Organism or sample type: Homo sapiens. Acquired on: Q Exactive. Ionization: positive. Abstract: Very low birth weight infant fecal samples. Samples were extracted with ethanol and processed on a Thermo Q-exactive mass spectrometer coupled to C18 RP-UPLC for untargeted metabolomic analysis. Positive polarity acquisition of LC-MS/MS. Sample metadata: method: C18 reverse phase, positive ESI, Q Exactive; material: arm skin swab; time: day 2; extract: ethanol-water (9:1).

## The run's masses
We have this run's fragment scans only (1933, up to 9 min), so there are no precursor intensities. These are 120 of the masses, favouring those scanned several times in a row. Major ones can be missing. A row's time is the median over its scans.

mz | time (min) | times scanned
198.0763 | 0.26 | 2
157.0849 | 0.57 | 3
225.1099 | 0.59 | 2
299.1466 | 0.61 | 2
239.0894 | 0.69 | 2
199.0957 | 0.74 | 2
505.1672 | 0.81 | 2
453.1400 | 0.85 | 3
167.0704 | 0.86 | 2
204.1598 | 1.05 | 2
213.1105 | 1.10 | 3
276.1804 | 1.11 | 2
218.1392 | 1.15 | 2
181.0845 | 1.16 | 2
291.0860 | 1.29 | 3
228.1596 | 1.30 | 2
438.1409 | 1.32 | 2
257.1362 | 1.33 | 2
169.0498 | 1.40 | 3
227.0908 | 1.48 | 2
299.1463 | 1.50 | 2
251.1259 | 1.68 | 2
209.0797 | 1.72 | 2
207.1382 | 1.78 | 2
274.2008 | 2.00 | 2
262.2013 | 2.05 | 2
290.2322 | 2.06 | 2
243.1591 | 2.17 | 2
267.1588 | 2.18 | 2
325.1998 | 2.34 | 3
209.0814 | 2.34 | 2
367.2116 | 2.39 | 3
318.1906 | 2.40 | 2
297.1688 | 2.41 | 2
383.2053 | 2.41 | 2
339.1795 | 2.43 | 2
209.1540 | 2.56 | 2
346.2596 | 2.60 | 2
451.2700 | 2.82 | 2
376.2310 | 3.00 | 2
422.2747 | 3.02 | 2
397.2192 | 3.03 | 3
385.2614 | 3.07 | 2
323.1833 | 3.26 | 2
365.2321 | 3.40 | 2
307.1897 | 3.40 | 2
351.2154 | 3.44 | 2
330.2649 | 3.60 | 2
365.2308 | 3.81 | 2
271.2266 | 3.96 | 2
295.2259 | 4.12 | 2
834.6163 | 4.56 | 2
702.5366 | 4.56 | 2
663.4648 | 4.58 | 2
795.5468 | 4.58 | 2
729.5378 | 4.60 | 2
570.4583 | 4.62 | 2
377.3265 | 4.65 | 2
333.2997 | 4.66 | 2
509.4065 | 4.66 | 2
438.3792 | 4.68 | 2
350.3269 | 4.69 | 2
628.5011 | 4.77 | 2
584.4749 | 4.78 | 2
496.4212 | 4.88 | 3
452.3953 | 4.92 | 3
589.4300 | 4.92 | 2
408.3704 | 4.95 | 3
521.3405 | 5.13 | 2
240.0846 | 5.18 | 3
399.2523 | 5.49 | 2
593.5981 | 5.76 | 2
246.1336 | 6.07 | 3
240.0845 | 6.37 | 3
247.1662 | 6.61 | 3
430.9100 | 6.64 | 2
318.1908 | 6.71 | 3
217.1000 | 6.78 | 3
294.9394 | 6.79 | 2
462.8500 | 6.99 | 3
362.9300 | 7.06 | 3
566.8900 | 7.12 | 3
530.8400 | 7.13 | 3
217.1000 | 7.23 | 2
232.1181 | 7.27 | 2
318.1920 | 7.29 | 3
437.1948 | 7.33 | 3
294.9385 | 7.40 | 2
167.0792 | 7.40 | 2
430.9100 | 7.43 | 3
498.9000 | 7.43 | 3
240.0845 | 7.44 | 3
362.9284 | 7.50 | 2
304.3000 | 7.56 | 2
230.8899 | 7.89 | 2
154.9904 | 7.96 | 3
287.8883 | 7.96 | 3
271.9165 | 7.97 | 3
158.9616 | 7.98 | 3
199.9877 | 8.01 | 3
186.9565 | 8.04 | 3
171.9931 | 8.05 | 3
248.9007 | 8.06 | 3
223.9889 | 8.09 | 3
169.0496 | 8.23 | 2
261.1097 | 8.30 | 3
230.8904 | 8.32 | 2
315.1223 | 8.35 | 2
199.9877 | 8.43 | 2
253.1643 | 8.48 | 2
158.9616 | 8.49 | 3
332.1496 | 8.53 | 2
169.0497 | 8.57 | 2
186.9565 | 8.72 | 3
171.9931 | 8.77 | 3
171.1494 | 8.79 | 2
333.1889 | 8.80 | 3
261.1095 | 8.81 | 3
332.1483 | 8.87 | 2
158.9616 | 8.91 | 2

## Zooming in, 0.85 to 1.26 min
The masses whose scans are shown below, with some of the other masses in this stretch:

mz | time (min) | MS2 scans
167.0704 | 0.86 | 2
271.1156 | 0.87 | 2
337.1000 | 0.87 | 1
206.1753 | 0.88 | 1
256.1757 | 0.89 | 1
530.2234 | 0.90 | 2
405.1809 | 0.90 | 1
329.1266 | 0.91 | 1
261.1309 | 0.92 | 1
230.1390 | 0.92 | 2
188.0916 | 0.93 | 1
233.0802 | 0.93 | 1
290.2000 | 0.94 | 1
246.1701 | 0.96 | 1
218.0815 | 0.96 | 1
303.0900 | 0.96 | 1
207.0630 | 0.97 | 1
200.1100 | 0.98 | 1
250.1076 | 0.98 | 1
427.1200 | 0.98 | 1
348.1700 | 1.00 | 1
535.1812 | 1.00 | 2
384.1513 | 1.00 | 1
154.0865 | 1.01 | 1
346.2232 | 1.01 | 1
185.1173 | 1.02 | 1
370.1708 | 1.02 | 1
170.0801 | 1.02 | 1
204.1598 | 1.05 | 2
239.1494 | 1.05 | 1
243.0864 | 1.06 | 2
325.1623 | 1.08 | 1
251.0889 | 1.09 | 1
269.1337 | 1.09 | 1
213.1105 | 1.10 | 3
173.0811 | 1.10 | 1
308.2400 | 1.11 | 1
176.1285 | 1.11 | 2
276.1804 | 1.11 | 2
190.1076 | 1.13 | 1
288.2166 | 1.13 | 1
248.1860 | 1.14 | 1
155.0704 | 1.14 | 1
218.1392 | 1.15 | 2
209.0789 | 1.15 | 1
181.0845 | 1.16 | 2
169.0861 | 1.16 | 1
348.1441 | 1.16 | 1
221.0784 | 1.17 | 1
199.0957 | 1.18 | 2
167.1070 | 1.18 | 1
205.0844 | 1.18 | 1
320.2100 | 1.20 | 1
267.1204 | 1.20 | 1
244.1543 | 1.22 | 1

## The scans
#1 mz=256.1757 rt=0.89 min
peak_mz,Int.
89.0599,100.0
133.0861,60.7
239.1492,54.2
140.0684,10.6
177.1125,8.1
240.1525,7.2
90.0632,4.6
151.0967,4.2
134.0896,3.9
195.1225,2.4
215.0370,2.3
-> C10H22O6, seen as [M+NH4]+; assigned to pentaethylene glycol, OCCOCCOCCOCCOCCO. Confidence 0.90. Likely class: Organooxygen compounds.
Chance of each structure for C10H22O6 [M+NH4]+: pentaethylene glycol, OCCOCCOCCOCCOCCO 0.90 | not listed 0.10
Peaks: 89.0599 C4H9O2+ | 133.0861 C6H13O3+ | 151.0967 C6H15O4+ | 177.1125 C8H17O4+ | 239.1492 C10H23O6+ (NH3 lost)

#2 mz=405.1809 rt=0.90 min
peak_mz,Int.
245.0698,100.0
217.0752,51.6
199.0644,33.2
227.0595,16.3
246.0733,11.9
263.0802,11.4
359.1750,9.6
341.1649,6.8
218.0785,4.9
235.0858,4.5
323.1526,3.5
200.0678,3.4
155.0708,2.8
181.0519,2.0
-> Tentative formulas, best first: C16H29N4O6S+ 0.28.

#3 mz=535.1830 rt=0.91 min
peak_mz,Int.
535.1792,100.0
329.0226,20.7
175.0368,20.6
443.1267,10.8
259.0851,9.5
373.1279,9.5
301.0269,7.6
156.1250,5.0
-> Tentatively O=[N+]([O-])c1cn2c(n1)OC(COc1ccc(N3CCC(OCc4ccc(OC(F)(F)F)cc4)CC3)cc1)C2 (C25H25F3N4O6, [M+H]+). Confidence 0.63.
Chance of each structure for C25H25F3N4O6 [M+H]+: O=[N+]([O-])c1cn2c(n1)OC(COc1ccc(N3CCC(OCc4ccc(OC(F)(F)F)cc4)CC3)cc1)C2 0.63 | not listed 0.37
Peaks: 373.1279 C19H16F3N4O+ | 535.1792 precursor

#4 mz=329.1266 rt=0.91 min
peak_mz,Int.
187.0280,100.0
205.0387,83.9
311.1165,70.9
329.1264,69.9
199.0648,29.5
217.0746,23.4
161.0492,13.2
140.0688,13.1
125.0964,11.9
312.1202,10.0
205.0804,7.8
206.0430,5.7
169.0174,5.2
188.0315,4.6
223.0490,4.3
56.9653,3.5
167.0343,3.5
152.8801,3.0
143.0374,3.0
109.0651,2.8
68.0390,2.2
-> Losses from the precursor: H2O to 311.1165.

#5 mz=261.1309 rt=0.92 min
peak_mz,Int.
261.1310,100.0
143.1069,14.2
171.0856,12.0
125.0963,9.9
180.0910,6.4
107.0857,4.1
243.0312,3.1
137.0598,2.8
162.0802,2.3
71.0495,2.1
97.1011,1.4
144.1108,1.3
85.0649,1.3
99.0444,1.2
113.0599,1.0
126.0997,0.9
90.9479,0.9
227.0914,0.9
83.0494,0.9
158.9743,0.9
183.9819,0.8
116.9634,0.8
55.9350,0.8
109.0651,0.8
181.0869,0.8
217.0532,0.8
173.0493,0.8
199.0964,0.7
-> Comes out with scan 1, and together they fit one molecule, C10H22O6, as [M+NH4]+ there and [M+Na]+ here. Tentatively pentaethylene glycol, OCCOCCOCCOCCOCCO (C10H22O6, [M+Na]+). This ion alone may not settle the call. Confidence 0.67.
Peaks: 71.0495 C4H7O+ | 83.0494 C5H7O+ | 85.0649 C5H9O+ | 97.1011 C7H13+ | 99.0444 C5H7O2+ | 107.0857 C8H11+ | 109.0651 C7H9O+ | 113.0599 C6H9O2+ | 137.0598 C8H9O2+ | 143.1069 C8H15O2+ | 261.1310 precursor

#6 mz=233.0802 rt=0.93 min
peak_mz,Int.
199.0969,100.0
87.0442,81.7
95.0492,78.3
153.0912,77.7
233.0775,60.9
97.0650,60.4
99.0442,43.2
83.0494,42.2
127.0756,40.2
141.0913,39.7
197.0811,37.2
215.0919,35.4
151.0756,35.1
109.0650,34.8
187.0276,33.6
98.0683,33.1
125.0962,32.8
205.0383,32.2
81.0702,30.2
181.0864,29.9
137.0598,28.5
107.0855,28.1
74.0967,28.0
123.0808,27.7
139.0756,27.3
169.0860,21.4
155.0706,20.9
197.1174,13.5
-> By mass alone: 155.0706 C8H11O3+, 141.0913 C8H13O2+, 127.0756 C7H11O2+, 109.0650 C7H9O+, 107.0855 C8H11+, 97.0650 C6H9O+, 87.0442 C4H7O2+, 83.0494 C5H7O+, 81.0702 C6H9+, 74.0967 C4H12N+.

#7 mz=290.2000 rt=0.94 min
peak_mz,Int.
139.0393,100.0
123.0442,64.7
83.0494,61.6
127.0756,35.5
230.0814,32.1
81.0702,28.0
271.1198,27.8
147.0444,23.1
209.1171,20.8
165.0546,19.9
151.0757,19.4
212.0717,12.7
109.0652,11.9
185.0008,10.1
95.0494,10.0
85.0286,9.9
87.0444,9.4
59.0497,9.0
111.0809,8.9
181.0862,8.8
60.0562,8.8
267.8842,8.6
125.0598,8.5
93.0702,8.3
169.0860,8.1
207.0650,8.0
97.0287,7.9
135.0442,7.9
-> By mass alone: 111.0809 C7H11O+, 87.0444 C4H7O2+, 85.0286 C4H5O2+, 83.0494 C5H7O+, 81.0702 C6H9+, 59.0497 C3H7O+.

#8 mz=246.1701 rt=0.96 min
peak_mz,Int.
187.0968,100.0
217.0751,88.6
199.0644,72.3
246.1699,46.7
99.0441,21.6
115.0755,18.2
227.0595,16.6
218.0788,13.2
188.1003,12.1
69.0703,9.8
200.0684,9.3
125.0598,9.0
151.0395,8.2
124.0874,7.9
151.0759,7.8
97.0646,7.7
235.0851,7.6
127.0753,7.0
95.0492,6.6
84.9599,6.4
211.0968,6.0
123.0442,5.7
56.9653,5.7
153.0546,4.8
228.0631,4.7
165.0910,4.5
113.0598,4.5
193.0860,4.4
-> Ion C12H24NO4+, likely [M]+ of C12H24NO4; structure open.

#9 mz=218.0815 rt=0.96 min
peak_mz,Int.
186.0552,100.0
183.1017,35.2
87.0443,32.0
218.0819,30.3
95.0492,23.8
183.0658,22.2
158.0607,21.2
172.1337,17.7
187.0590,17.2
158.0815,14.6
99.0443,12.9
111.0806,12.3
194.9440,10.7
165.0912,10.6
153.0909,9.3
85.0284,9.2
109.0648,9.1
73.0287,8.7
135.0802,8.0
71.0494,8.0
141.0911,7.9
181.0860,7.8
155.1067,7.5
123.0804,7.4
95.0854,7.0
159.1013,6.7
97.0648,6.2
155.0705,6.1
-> Ion C12H12NO3+, likely [M+H]+ of C12H11NO3; structure open. Confidence 0.78.
Peaks: 71.0494 C4H7O+ | 73.0287 C3H5O2+ | 85.0284 C4H5O2+ | 87.0443 C4H7O2+ | 95.0492 C6H7O+ | 97.0648 C6H9O+ | 99.0443 C5H7O2+ | 109.0648 C7H9O+ | 135.0802 C9H11O+ (C3HNO2 lost) | 158.0607 C10H8NO+ (C2H4O2 lost) | 186.0552 C11H8NO2+ (CH4O lost) | 218.0819 precursor

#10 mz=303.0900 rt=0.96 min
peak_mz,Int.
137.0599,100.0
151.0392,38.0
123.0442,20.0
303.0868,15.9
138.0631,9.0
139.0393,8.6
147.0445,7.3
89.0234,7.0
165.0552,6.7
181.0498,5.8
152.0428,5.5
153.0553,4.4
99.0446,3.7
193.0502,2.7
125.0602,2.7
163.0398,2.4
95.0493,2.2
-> By mass alone: 139.0393 C7H7O3+, 89.0234 C3H5O3+.

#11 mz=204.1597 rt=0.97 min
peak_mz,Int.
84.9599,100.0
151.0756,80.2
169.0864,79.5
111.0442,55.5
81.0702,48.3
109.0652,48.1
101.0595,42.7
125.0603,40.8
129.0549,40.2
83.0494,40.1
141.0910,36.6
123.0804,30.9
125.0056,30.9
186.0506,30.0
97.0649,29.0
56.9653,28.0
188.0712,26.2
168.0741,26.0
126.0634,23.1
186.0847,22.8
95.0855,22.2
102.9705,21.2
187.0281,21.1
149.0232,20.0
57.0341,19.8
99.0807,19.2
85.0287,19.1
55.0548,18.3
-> Ion C10H22NO3+, likely [M+NH4]+ of C10H18O3; structure open. Much of the strong signal is not assigned to this ion.

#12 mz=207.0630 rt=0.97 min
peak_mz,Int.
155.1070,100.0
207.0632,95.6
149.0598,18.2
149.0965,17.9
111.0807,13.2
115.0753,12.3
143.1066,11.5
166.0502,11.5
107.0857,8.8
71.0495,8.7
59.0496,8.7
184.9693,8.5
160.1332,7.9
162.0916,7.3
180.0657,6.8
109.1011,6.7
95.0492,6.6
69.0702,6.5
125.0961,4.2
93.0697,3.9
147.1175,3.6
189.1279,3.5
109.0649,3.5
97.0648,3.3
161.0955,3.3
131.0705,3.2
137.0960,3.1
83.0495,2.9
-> Ion formula probably C9H12NaO4+. Much of the strong signal is not assigned to this ion.

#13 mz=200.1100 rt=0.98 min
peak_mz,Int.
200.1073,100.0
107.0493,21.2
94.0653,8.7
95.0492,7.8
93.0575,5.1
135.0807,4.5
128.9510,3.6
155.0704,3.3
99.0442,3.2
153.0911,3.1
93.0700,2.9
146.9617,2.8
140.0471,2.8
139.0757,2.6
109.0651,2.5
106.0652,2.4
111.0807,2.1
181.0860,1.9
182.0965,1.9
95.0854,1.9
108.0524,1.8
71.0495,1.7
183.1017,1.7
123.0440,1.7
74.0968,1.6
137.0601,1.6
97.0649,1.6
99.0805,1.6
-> Ion C13H14NO+, likely [M+H]+ of C13H13NO; structure open. Confidence 0.73.
Peaks: 71.0495 C4H7O+ | 93.0575 C6H7N+• | 93.0700 C7H9+ | 94.0653 C6H8N+ | 95.0492 C6H7O+ | 95.0854 C7H11+ | 97.0649 C6H9O+ | 106.0652 C7H8N+ (C6H6O lost) | 107.0493 C7H7O+ (C6H7N lost) | 109.0651 C7H9O+ (C6H5N lost) | 111.0807 C7H11O+ (C6H3N lost) | 135.0807 C9H11O+ (C4H3N lost) | 182.0965 C13H12N+ (H2O lost) | 200.1073 precursor

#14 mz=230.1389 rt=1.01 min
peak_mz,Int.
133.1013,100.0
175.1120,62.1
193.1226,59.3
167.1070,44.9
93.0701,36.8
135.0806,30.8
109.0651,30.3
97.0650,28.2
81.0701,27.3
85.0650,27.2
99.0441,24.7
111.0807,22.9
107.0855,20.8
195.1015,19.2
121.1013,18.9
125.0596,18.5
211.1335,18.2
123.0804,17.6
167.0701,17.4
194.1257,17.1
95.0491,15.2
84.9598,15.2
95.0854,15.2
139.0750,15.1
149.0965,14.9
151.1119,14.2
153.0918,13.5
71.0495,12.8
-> Ion C11H20NO4+, likely [M+NH4]+ of C11H16O4; structure open. Confidence 0.97.
Peaks: 71.0495 C4H7O+ | 81.0701 C6H9+ | 85.0650 C5H9O+ | 93.0701 C7H9+ | 95.0491 C6H7O+ | 95.0854 C7H11+ | 97.0650 C6H9O+ | 99.0441 C5H7O2+ | 107.0855 C8H11+ | 109.0651 C7H9O+ | 111.0807 C7H11O+ | 121.1013 C9H13+ | 125.0596 C7H9O2+ | 133.1013 C10H13+ | 135.0806 C9H11O+ | 139.0750 C8H11O2+ (C3H9NO2 lost) | 149.0965 C10H13O+ | 151.1119 C10H15O+ (CH5NO3 lost) | 153.0918 C9H13O2+ (C2H7NO2 lost) | 167.0701 C9H11O3+ | 167.1070 C10H15O2+ (CH5NO2 lost) | 195.1015 C11H15O3+ (H2O + NH3 lost)

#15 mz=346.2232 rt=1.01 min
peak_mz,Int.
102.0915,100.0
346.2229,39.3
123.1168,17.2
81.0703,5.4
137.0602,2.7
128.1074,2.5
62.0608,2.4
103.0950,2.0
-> Ion C17H32NO6+, likely [M+H]+ of C17H31NO6; structure open. Confidence 0.98.
Chance of each structure for C17H31NO6 [M+H]+: CC1(C)CC(OC(=O)CCC(=O)OCCO)CC(C)(C)N1CCO (in silico) 0.16 | CC1(C)CC(OCCOC(=O)CCC(=O)O)CC(C)(C)N1CCO (in silico) 0.05 | not listed 0.79
Peaks: 81.0703 C6H9+ | 102.0915 C5H12NO+ | 123.1168 C9H15+ | 346.2229 precursor

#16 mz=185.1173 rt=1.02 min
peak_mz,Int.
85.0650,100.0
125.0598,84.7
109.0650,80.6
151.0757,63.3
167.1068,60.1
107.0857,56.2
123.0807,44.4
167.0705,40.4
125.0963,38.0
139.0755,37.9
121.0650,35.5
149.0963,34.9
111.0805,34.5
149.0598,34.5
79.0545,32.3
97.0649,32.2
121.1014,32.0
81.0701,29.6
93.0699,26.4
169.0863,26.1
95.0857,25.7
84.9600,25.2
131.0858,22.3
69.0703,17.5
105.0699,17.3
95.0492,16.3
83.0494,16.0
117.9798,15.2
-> Ion C10H17O3+, likely [M+H]+ of C10H16O3; structure open. Confidence 0.93.
Peaks: 69.0703 C5H9+ | 79.0545 C6H7+ | 81.0701 C6H9+ | 83.0494 C5H7O+ | 85.0650 C5H9O+ | 93.0699 C7H9+ (C3H8O3 lost) | 95.0492 C6H7O+ (C4H10O2 lost) | 95.0857 C7H11+ (C3H6O3 lost) | 97.0649 C6H9O+ (C4H8O2 lost) | 105.0699 C8H9+ | 107.0857 C8H11+ (C2H6O3 lost) | 109.0650 C7H9O+ (C3H8O2 lost) | 111.0805 C7H11O+ (C3H6O2 lost) | 121.0650 C8H9O+ | 121.1014 C9H13+ (CH2O2 + H2O lost) | 125.0598 C7H9O2+ (C3H8O lost) | 131.0858 C10H11+ (3 H2O lost) | 139.0755 C8H11O2+ (C2H6O lost) | 149.0963 C10H13O+ (2 H2O lost) | 151.0757 C9H11O2+ | 167.1068 C10H15O2+ (H2O lost) | 169.0863 C9H13O3+ (CH4 lost)

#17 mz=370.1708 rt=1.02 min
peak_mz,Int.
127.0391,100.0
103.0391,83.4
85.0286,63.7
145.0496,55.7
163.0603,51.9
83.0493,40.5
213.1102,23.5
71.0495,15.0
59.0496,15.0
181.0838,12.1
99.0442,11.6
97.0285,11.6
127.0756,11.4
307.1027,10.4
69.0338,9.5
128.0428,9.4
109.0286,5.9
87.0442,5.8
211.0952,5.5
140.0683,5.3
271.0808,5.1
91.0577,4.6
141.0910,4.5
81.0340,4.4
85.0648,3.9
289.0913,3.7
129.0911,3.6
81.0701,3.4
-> Ion C14H28NO10+, likely [M+NH4]+ of C14H24O10; structure open. Confidence 0.96. Likely class: Saccharolipids.
Chance of each structure for C14H24O10 [M+NH4]+: CCOC1OC(COC(=O)CC(C)(O)CC(=O)O)C(O)C(O)C1O 0.23 | CCOC1OC(CO)C(OC(=O)CC(C)(O)CC(=O)O)C(O)C1O 0.07 | not listed 0.70
Peaks: 59.0496 C3H7O+ | 69.0338 C4H5O+ | 71.0495 C4H7O+ | 81.0340 C5H5O+ | 83.0493 C5H7O+ | 85.0286 C4H5O2+ | 87.0442 C4H7O2+ | 97.0285 C5H5O2+ | 99.0442 C5H7O2+ | 103.0391 C4H7O3+ | 109.0286 C6H5O2+ | 127.0391 C6H7O3+ | 127.0756 C7H11O2+ | 141.0910 C8H13O2+ | 145.0496 C6H9O4+ | 163.0603 C6H11O5+ | 271.0808 C12H15O7+ | 307.1027 C12H19O9+

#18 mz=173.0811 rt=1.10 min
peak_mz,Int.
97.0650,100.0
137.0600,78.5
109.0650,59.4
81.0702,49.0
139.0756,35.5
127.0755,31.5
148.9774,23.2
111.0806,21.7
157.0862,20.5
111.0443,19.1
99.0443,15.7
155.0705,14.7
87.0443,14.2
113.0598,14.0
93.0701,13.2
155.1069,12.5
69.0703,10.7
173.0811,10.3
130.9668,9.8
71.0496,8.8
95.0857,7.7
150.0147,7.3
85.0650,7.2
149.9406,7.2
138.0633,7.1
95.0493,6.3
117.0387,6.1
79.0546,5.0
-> The ion is C8H13O4+. Confidence 0.99.
Peaks: 69.0703 C5H9+ | 71.0496 C4H7O+ | 79.0546 C6H7+ (C2H6O4 lost) | 81.0702 C6H9+ (C2H4O4 lost) | 85.0650 C5H9O+ (C3H4O3 lost) | 87.0443 C4H7O2+ (C4H6O2 lost) | 93.0701 C7H9+ (CH4O4 lost) | 95.0493 C6H7O+ (C2H6O3 lost) | 95.0857 C7H11+ (CH2O4 lost) | 97.0650 C6H9O+ (C2H4O3 lost) | 99.0443 C5H7O2+ (C3H6O2 lost) | 109.0650 C7H9O+ (CH2O2 + H2O lost) | 111.0443 C6H7O2+ (C2H6O2 lost) | 111.0806 C7H11O+ (CH2O3 lost) | 113.0598 C6H9O2+ (C2H4O2 lost) | 127.0755 C7H11O2+ (CH2O2 lost) | 137.0600 C8H9O2+ (2 H2O lost) | 155.0705 C8H11O3+ (H2O lost) | 173.0811 precursor

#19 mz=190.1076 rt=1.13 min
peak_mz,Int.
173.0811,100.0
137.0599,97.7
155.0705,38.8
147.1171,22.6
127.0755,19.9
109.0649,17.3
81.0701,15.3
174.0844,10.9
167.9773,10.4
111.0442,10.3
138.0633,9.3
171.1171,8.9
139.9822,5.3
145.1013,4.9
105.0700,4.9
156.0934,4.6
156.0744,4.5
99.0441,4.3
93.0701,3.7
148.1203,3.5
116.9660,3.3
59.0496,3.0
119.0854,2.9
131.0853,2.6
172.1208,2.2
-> Ion C8H16NO4+, likely [M+NH4]+ of C8H12O4; structure open. Confidence 0.94.
Peaks: 81.0701 C6H9+ | 99.0441 C5H7O2+ (C3H9NO2 lost) | 109.0649 C7H9O+ | 111.0442 C6H7O2+ | 127.0755 C7H11O2+ (CH5NO2 lost) | 137.0599 C8H9O2+ (2 H2O + NH3 lost) | 155.0705 C8H11O3+ (H2O + NH3 lost) | 173.0811 C8H13O4+ (NH3 lost)

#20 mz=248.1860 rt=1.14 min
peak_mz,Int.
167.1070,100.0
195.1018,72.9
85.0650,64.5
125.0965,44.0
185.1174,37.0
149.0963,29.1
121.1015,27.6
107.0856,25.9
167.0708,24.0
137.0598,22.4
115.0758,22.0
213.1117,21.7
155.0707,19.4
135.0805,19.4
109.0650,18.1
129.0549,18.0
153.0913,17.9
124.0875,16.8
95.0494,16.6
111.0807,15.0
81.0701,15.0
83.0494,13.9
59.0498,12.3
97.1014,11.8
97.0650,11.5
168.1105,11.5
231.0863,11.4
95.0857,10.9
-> Ion C12H26NO4+, likely [M+NH4]+ of C12H22O4; structure open. Confidence 0.91.
Peaks: 59.0498 C3H7O+ | 81.0701 C6H9+ | 83.0494 C5H7O+ | 85.0650 C5H9O+ | 95.0494 C6H7O+ | 95.0857 C7H11+ | 97.0650 C6H9O+ | 97.1014 C7H13+ | 107.0856 C8H11+ | 109.0650 C7H9O+ | 111.0807 C7H11O+ | 115.0758 C6H11O2+ | 121.1015 C9H13+ | 129.0549 C6H9O3+ | 135.0805 C9H11O+ | 149.0963 C10H13O+ | 153.0913 C9H13O2+ | 167.1070 C10H15O2+ | 185.1174 C10H17O3+

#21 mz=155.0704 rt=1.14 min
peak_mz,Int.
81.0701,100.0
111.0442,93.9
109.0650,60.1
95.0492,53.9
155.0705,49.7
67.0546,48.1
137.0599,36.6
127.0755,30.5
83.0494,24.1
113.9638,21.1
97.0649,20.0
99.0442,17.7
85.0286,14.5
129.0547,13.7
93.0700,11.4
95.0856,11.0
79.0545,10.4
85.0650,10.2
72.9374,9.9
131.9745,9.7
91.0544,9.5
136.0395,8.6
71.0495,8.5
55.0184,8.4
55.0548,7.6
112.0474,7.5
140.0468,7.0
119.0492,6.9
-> Elutes with scan 19, and together they fit one molecule, C8H12O4, as [M+NH4]+ there and [M+H-H2O]+ here. So this ion is probably C8H11O3+.
Peaks: 55.0184 C3H3O+ | 55.0548 C4H7+ | 67.0546 C5H7+ (C3H4O3 lost) | 71.0495 C4H7O+ (C4H4O2 lost) | 79.0545 C6H7+ (C2H4O3 lost) | 81.0701 C6H9+ (C2H2O3 lost) | 83.0494 C5H7O+ (C3H4O2 lost) | 85.0286 C4H5O2+ (C4H6O lost) | 85.0650 C5H9O+ (C3H2O2 lost) | 91.0544 C7H7+ (CH2O2 + H2O lost) | 93.0700 C7H9+ (CH2O3 lost) | 95.0492 C6H7O+ (C2H4O2 lost) | 97.0649 C6H9O+ (C2H2O2 lost) | 99.0442 C5H7O2+ (C3H4O lost) | 109.0650 C7H9O+ (CH2O2 lost) | 111.0442 C6H7O2+ (C2H4O lost) | 127.0755 C7H11O2+ (CO lost) | 137.0599 C8H9O2+ (H2O lost) | 155.0705 precursor

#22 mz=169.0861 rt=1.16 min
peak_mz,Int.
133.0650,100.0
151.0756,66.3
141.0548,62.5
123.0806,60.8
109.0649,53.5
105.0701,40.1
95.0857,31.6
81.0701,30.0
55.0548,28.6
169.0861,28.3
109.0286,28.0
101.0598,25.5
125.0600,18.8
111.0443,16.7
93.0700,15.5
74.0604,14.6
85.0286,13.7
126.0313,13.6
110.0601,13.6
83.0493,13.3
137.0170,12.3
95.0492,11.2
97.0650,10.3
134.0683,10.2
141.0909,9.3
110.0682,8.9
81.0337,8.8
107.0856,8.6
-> The ion is C9H13O3+. Confidence 1.00.
Peaks: 55.0548 C4H7+ | 81.0337 C5H5O+ (C4H8O2 lost) | 81.0701 C6H9+ (C3H4O3 lost) | 83.0493 C5H7O+ (C4H6O2 lost) | 85.0286 C4H5O2+ (C5H8O lost) | 93.0700 C7H9+ (C2H4O3 lost) | 95.0492 C6H7O+ (C3H6O2 lost) | 95.0857 C7H11+ (C2H2O3 lost) | 97.0650 C6H9O+ (C3H4O2 lost) | 101.0598 C5H9O2+ (C4H4O lost) | 105.0701 C8H9+ (CH2O2 + H2O lost) | 107.0856 C8H11+ (CH2O3 lost) | 109.0286 C6H5O2+ (C3H8O lost) | 109.0649 C7H9O+ (C2H4O2 lost) | 111.0443 C6H7O2+ (C3H6O lost) | 125.0600 C7H9O2+ (C2H4O lost) | 126.0313 C6H6O3+• | 133.0650 C9H9O+ (2 H2O lost) | 141.0548 C7H9O3+ (C2H4 lost) | 141.0909 C8H13O2+ (CO lost) | 151.0756 C9H11O2+ (H2O lost) | 169.0861 precursor

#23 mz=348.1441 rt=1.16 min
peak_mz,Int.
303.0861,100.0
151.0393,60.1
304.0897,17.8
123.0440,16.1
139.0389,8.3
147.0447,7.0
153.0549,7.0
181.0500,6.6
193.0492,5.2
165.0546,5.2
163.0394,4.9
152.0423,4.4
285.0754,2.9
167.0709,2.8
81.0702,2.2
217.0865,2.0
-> The ion is C18H22NO6+. Confidence 0.98. Likely class: Flavonoids.
Peaks: 123.0440 C7H7O2+ | 139.0389 C7H7O3+ | 147.0447 C9H7O2+ | 151.0393 C8H7O3+ | 153.0549 C8H9O3+ | 163.0394 C9H7O3+ | 165.0546 C9H9O3+ | 181.0500 C9H9O4+ | 193.0492 C10H9O4+ | 303.0861 C16H15O6+ (C2H7N lost)

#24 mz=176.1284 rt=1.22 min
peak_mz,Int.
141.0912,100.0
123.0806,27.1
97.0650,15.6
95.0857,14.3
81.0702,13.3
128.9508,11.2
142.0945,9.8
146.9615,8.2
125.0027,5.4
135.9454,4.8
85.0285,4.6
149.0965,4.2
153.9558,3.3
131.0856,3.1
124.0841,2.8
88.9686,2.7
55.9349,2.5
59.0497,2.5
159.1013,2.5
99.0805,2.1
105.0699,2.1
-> Ion C8H18NO3+, likely [M+NH4]+ of C8H14O3; structure open. Confidence 0.94.
Chance of each structure for C8H14O3 [M+NH4]+: 5-ethyl-5-[(1R)-1-hydroxyethyl]oxolan-2-one, CCC1(C(C)O)CCC(=O)O1 0.05 | 4-ethyl-5-oxohexanoic acid, CCC(CCC(=O)O)C(C)=O 0.05 | 6-(1-hydroxyethyl)-5-methyloxan-2-one, CC(O)C1OC(=O)CCC1C 0.04 | not listed 0.86
Peaks: 81.0702 C6H9+ | 85.0285 C4H5O2+ | 95.0857 C7H11+ | 97.0650 C6H9O+ | 141.0912 C8H13O2+ (H2O + NH3 lost)

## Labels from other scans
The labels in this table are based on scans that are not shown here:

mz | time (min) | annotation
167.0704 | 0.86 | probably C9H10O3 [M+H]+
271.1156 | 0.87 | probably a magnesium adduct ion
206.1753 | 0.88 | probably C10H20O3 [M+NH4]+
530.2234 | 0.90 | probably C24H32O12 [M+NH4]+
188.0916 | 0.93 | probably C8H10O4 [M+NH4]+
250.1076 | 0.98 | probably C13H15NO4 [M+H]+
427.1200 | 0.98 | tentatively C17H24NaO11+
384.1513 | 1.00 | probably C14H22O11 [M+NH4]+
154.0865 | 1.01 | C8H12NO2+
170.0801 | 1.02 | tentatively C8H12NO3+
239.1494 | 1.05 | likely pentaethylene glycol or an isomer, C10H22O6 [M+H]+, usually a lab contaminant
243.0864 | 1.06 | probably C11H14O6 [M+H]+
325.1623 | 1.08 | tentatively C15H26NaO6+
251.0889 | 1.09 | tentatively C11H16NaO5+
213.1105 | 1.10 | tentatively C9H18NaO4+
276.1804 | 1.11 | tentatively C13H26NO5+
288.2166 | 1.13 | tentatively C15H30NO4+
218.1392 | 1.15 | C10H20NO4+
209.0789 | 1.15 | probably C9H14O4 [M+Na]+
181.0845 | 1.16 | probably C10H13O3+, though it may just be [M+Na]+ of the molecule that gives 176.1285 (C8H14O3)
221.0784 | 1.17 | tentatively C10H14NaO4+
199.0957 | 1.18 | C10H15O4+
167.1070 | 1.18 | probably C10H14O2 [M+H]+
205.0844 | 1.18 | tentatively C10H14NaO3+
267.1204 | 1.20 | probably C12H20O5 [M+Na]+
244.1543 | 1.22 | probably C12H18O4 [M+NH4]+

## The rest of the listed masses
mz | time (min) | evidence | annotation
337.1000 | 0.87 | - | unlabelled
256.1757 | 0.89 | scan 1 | pentaethylene glycol, C10H22O6 [M+NH4]+, usually a lab contaminant
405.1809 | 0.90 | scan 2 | unlabelled
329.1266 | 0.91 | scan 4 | unlabelled
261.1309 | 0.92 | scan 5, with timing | probably [M+Na]+ of the molecule that gives 256.1757 (pentaethylene glycol), usually a lab contaminant
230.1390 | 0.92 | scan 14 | probably C11H16O4 [M+NH4]+
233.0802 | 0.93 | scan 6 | unlabelled
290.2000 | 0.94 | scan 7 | unlabelled
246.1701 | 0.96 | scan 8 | probably C12H24NO4 [M]+
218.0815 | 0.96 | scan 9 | probably C12H11NO3 [M+H]+
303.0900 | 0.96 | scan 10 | unlabelled
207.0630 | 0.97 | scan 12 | tentatively C9H12NaO4+ (the spectrum may be mixed)
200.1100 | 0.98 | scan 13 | probably C13H13NO [M+H]+
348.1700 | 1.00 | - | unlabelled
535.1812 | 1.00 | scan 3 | tentatively O=[N+]([O-])c1cn2c(n1)OC(COc1ccc(N3CCC(OCc4ccc(OC(F)(F)F)cc4)CC3)cc1)C2, C25H25F3N4O6 [M+H]+
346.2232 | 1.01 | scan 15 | probably C17H31NO6 [M+H]+
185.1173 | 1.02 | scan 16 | probably C10H16O3 [M+H]+
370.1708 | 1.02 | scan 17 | probably C14H24O10 [M+NH4]+
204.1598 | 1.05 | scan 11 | probably C10H18O3 [M+NH4]+ (the spectrum may be mixed)
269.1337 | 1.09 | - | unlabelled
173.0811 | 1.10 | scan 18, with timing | probably [M+H]+ of the molecule that gives 190.1076 (C8H12O4)
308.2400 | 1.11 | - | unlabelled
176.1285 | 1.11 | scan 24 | probably C8H14O3 [M+NH4]+
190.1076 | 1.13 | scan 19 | probably C8H12O4 [M+NH4]+
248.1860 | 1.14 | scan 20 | probably C12H22O4 [M+NH4]+
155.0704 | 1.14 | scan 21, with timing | probably [M+H-H2O]+ of the molecule that gives 190.1076 (C8H12O4)
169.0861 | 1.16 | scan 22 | C9H13O3+
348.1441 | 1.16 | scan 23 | C18H22NO6+
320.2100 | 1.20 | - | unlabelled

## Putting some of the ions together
- At 0.89 min, 2 masses probably come from one molecule, pentaethylene glycol (C10H22O6), usually a lab contaminant: 256.1757 [M+NH4]+ and 261.1309 [M+Na]+.
- At 1.13 min, 3 masses probably come from one molecule, C8H12O4: 190.1076 [M+NH4]+, 173.0811 [M+H]+ and 155.0704 [M+H-H2O]+.